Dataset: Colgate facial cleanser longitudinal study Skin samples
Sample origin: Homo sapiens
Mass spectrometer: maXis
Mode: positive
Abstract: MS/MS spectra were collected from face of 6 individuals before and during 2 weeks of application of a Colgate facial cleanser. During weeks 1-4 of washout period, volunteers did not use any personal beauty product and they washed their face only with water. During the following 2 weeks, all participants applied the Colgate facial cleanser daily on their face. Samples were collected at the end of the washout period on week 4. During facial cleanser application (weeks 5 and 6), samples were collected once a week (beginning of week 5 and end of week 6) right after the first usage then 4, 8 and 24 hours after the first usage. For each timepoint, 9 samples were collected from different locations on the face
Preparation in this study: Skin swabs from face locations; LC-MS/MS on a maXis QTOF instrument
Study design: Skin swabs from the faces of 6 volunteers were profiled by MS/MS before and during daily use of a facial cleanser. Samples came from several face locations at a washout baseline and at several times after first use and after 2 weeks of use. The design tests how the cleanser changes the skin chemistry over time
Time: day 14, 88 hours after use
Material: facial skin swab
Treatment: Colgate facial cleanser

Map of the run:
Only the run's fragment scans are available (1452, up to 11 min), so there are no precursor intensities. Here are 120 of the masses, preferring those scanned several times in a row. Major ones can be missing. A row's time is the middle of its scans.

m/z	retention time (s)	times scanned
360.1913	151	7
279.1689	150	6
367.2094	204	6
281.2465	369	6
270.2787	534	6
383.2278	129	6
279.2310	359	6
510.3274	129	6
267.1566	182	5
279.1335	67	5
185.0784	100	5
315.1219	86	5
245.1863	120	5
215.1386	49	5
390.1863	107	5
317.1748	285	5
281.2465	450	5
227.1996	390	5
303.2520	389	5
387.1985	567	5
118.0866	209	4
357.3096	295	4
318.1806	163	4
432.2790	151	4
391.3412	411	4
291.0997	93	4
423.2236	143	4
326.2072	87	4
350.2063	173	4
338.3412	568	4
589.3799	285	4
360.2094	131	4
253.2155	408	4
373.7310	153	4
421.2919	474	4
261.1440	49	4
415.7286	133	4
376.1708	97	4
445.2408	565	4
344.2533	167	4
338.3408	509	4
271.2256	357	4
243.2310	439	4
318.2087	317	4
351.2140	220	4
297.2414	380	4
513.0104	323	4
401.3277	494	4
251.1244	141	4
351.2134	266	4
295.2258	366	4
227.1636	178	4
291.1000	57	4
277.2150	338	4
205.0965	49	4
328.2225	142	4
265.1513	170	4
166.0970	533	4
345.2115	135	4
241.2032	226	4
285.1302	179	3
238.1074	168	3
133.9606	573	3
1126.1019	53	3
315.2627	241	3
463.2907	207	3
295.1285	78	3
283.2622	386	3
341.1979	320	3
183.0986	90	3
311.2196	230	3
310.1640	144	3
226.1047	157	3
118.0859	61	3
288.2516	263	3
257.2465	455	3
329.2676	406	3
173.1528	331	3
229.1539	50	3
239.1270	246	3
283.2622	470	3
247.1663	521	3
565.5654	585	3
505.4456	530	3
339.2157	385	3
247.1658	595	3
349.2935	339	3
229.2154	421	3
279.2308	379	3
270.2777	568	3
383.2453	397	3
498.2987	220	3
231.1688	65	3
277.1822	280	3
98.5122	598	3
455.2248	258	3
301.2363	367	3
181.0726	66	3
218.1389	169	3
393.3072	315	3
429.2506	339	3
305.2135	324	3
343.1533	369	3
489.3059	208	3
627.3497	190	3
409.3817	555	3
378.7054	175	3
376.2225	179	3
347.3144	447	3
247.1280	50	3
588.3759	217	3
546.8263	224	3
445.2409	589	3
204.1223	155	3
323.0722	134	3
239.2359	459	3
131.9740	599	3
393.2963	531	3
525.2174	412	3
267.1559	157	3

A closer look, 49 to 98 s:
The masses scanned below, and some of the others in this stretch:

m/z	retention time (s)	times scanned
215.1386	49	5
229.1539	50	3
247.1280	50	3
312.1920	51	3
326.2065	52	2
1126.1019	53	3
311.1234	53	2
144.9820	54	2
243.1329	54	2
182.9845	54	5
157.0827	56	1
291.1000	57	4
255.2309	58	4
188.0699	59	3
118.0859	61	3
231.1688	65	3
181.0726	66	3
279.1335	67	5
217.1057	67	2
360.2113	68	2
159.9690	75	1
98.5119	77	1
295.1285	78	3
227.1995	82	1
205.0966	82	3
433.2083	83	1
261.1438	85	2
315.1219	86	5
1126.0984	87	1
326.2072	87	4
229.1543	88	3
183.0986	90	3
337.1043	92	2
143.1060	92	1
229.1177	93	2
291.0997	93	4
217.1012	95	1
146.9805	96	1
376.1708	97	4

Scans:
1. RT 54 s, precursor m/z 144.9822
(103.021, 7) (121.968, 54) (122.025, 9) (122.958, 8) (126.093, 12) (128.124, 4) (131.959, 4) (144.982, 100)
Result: Tentative composition C5H2N2NaS+. This scan alone may not settle the call.

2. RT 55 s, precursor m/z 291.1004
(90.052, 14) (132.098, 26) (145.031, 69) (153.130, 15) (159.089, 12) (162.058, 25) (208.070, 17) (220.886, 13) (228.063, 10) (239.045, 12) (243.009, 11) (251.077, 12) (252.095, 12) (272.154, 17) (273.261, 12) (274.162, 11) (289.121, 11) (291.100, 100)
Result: [M+H]+ of C11H18N2O5S; a weak lead is Glutamyl-S-allylcysteine, C=CCSCC(NC(=O)CCC(N)C(=O)O)C(=O)O or something close to it.

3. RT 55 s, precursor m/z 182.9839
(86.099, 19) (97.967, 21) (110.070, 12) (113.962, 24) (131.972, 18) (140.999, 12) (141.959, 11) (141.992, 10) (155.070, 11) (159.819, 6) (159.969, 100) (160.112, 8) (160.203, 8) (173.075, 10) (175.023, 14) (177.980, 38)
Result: Reads as inorganic or metal-containing ion. Estimated probability 0.80.

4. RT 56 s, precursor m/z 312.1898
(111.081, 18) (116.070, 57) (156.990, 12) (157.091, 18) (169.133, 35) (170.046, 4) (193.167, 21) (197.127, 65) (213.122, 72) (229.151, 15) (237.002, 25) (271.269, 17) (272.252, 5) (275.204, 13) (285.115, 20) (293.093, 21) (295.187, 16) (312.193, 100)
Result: [M+H]+ of C15H25N3O4; probably Val-pro-pro, CC(C)C(N)C(=O)N1CCCC1C(=O)N1CCCC1C(=O)O or a near isomer. Estimated probability 0.81.
Peaks:
111.081 = C7H11O+
116.070 = C5H10NO2+
169.133 = C9H17N2O+
197.127 = C10H17N2O2+
213.122 = C10H17N2O3+ (C5H9NO lost)
312.193 = C15H26N3O4+ (precursor)

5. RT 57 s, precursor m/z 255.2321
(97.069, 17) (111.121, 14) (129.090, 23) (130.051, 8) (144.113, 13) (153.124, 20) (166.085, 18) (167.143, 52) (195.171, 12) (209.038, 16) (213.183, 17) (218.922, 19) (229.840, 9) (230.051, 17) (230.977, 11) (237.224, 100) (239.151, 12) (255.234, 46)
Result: Ion C16H31O2+, likely [M+H]+ of C16H30O2; structure open.

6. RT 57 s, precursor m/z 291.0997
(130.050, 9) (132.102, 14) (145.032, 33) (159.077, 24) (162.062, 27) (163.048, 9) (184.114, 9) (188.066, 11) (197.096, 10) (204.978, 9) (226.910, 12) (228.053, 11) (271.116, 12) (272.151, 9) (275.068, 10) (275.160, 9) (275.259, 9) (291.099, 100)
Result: Small ions: 132.102 C6H14NO2+.

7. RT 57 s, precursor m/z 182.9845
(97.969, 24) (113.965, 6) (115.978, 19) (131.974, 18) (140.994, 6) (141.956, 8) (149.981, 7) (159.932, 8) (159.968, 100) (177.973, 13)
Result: Reads as inorganic or metal-containing ion. Estimated probability 0.80.

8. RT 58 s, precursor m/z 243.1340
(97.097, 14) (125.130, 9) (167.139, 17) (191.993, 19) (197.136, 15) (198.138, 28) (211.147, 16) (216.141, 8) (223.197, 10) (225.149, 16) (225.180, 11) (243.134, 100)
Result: Tentative composition C11H19N2O4+. This ion alone may not settle the call.

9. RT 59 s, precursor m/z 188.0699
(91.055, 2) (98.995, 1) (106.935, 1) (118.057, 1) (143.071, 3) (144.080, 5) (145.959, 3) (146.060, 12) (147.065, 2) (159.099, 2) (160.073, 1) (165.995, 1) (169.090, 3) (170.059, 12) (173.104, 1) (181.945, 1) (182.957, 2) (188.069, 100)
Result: The ion is C11H10NO2+. Estimated probability 0.99.
Peaks:
91.055 = C7H7+ (C4H3NO2 lost)
144.080 = C10H10N+ (CO2 lost)
146.060 = C9H8NO+ (C2H2O lost)
170.059 = C11H8NO+ (H2O lost)
188.069 = C11H10NO2+ (precursor)

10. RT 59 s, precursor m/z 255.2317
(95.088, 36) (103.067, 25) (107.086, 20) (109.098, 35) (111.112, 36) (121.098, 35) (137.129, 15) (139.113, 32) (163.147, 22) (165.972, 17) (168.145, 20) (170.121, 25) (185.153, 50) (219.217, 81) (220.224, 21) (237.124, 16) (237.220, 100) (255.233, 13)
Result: Ion C16H31O2+, likely [M+H]+ of C16H30O2; structure open. Some main peaks are unassigned, so the spectrum may be mixed.

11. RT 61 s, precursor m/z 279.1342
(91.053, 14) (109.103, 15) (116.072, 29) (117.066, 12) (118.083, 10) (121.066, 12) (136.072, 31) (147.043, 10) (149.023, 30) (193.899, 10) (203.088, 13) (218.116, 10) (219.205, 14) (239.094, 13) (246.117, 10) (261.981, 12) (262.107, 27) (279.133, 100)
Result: Tentative composition C14H19N2O4+. This scan alone may not settle the call.

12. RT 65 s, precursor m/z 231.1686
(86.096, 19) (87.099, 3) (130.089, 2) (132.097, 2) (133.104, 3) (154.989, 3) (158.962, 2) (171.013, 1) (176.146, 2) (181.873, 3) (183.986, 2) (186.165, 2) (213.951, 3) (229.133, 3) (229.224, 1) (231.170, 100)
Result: Tentative composition C11H23N2O3+.

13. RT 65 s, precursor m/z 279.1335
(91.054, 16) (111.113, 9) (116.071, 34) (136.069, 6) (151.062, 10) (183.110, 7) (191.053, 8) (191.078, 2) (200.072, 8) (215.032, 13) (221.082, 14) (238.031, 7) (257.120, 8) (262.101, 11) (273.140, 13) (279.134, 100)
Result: [M+H]+ of C14H18N2O4; a weak lead is tyrosyl-proline, NC(Cc1ccc(O)cc1)C(=O)N1CCCC1C(=O)O or something close to it. This scan alone may not settle the call. Estimated probability 0.65.
Peaks:
91.054 = C7H7+
116.071 = C5H10NO2+
200.072 = C12H10NO2+
221.082 = C12H13O4+ (C2H6N2 lost)
279.134 = C14H19N2O4+ (precursor)
Structure candidates for C14H18N2O4 [M+H]+, most likely first:
tyrosyl-proline, NC(Cc1ccc(O)cc1)C(=O)N1CCCC1C(=O)O (0.26)
other (0.74)

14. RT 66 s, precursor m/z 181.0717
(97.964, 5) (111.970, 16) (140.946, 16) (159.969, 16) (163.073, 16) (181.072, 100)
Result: Tentative composition C7H9N4O2+.

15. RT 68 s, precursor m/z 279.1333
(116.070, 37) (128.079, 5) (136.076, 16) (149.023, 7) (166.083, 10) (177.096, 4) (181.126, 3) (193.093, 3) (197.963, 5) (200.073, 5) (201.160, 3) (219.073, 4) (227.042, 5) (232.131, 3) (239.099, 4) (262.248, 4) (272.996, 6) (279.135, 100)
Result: [M+H]+ of C14H18N2O4; a weak lead is tyrosyl-proline, NC(Cc1ccc(O)cc1)C(=O)N1CCCC1C(=O)O or something close to it. Estimated probability 0.56.
Peaks:
116.070 = C5H10NO2+
136.076 = C8H10NO+
149.023 = C8H5O3+
279.135 = C14H19N2O4+ (precursor)

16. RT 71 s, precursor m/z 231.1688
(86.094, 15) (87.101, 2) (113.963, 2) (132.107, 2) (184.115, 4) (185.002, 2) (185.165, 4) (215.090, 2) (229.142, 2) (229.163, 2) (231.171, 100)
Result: Ion C11H23N2O3+, likely [M+H]+ of C11H22N2O3; structure open.

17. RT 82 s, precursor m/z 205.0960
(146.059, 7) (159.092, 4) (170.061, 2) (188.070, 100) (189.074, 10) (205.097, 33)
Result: The ion is C11H13N2O2+. Estimated probability 1.00.
Peaks:
146.059 = C9H8NO+ (C2H5NO lost)
159.092 = C10H11N2+ (CH2O2 lost)
188.070 = C11H10NO2+ (NH3 lost)
205.097 = C11H13N2O2+ (precursor)

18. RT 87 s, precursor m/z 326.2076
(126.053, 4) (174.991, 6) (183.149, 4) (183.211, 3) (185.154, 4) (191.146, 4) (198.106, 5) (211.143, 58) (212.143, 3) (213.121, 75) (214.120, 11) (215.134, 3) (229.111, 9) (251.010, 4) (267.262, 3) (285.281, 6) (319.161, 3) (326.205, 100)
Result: Ion C16H28N3O4+, likely [M+H]+ of C16H27N3O4; structure open. Estimated probability 0.93.
Peaks:
183.149 = C10H19N2O+
183.211 = C13H27+
185.154 = C11H21O2+
211.143 = C11H19N2O2+
326.205 = C16H28N3O4+ (precursor)
Structure candidates for C16H27N3O4 [M+H]+, most likely first:
Ile-Pro-Pro, CCC(C)C(N)C(=O)N1CCCC1C(=O)N1CCCC1C(=O)O (0.35)
Leu-Pro-Pro, CC(C)CC(N)C(=O)N1CCCC1C(=O)N1CCCC1C(=O)O (0.33)
other (0.32)

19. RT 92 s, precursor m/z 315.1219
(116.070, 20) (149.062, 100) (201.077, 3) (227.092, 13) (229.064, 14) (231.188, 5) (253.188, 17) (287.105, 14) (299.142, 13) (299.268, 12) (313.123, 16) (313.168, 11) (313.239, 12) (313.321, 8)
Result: Tentative composition C18H19O5+. This scan alone may not settle the call. Some main peaks are unassigned, so the spectrum may be mixed.

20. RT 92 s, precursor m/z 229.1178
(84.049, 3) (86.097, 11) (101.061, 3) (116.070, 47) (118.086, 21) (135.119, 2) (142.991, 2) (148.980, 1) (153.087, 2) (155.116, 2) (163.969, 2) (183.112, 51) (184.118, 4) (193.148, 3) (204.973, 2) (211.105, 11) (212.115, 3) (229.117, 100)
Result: [M+H]+ of C10H16N2O4. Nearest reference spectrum Pyroglutamylvaline, CC(C)C(NC(=O)C1CCC(=O)N1)C(=O)O; the fit is partial, so an isomer is as likely.
Peaks:
86.097 = C5H12N+
116.070 = C5H10NO2+
118.086 = C5H12NO2+
183.112 = C9H15N2O2+ (CH2O2 lost)
229.117 = C10H17N2O4+ (precursor)

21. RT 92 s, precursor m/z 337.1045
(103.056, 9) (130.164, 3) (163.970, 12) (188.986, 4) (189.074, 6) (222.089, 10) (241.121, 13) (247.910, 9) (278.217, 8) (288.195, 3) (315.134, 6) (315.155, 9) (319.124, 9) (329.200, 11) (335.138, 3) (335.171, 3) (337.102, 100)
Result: Tentative composition C18H18NaO5+. This ion alone may not settle the call.

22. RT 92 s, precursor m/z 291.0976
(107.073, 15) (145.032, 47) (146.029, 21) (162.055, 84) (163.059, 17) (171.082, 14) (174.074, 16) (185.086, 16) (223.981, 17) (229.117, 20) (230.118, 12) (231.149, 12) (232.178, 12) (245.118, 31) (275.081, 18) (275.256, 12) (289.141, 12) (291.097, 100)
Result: Precursor loses C5H7NO3 to 162.055.

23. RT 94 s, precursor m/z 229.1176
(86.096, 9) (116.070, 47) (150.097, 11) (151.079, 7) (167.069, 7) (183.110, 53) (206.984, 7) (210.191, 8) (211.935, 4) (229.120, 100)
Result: The ion is C10H17N2O4+. This scan alone may not settle the call.

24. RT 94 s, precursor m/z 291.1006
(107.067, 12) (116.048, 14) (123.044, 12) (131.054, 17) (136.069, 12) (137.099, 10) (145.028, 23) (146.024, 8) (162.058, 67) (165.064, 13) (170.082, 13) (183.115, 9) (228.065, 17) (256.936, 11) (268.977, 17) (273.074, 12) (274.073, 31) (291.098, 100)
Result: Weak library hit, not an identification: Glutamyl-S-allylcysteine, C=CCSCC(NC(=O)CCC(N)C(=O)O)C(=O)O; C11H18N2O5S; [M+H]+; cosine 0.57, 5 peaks. Precursor loses NH3 to 274.073, C5H7NO3 to 162.058.

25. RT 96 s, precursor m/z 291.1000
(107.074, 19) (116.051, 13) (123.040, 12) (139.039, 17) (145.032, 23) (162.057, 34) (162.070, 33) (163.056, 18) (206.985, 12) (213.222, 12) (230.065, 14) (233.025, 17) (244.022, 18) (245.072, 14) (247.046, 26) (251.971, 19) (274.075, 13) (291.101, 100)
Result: Tentative composition C11H19N2O5S+.

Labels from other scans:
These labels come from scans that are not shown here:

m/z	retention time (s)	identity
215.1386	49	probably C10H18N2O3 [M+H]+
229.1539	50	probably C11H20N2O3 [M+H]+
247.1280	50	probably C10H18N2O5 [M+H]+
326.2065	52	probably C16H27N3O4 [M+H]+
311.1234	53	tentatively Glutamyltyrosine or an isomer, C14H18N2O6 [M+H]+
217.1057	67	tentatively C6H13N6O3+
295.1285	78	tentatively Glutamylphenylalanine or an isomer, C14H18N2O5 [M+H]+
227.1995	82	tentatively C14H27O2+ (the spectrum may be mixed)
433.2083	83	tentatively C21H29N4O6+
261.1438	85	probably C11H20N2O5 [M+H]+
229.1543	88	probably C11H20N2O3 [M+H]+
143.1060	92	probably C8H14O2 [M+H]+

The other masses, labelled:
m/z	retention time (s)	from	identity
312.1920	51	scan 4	likely Val-pro-pro or an isomer, C15H25N3O4 [M+H]+
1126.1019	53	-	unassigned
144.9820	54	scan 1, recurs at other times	tentatively C5H2N2NaS+ (perhaps background, or a peak's tail)
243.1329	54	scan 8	tentatively C11H19N2O4+
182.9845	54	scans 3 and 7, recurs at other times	probably an inorganic or metal-containing ion (perhaps background, or a peak's tail)
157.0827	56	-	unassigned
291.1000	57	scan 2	tentatively Glutamyl-S-allylcysteine or an isomer, C11H18N2O5S [M+H]+
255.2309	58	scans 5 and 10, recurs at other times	probably C16H30O2 [M+H]+ (perhaps background, or a peak's tail)
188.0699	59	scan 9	C11H10NO2+
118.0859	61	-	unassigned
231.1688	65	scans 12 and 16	probably C11H22N2O3 [M+H]+
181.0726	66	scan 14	tentatively C7H9N4O2+
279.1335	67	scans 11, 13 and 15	tentatively tyrosyl-proline or an isomer, C14H18N2O4 [M+H]+
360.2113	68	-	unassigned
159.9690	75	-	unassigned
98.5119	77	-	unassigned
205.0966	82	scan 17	C11H13N2O2+
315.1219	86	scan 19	tentatively C18H19O5+ (the spectrum may be mixed)
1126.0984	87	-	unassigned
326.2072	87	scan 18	probably C16H27N3O4 [M+H]+
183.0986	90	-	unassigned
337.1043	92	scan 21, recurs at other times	tentatively C18H18NaO5+ (perhaps background, or a peak's tail)
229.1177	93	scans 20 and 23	tentatively Pyroglutamylvaline or an isomer, C10H16N2O4 [M+H]+
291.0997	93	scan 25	tentatively C11H19N2O5S+
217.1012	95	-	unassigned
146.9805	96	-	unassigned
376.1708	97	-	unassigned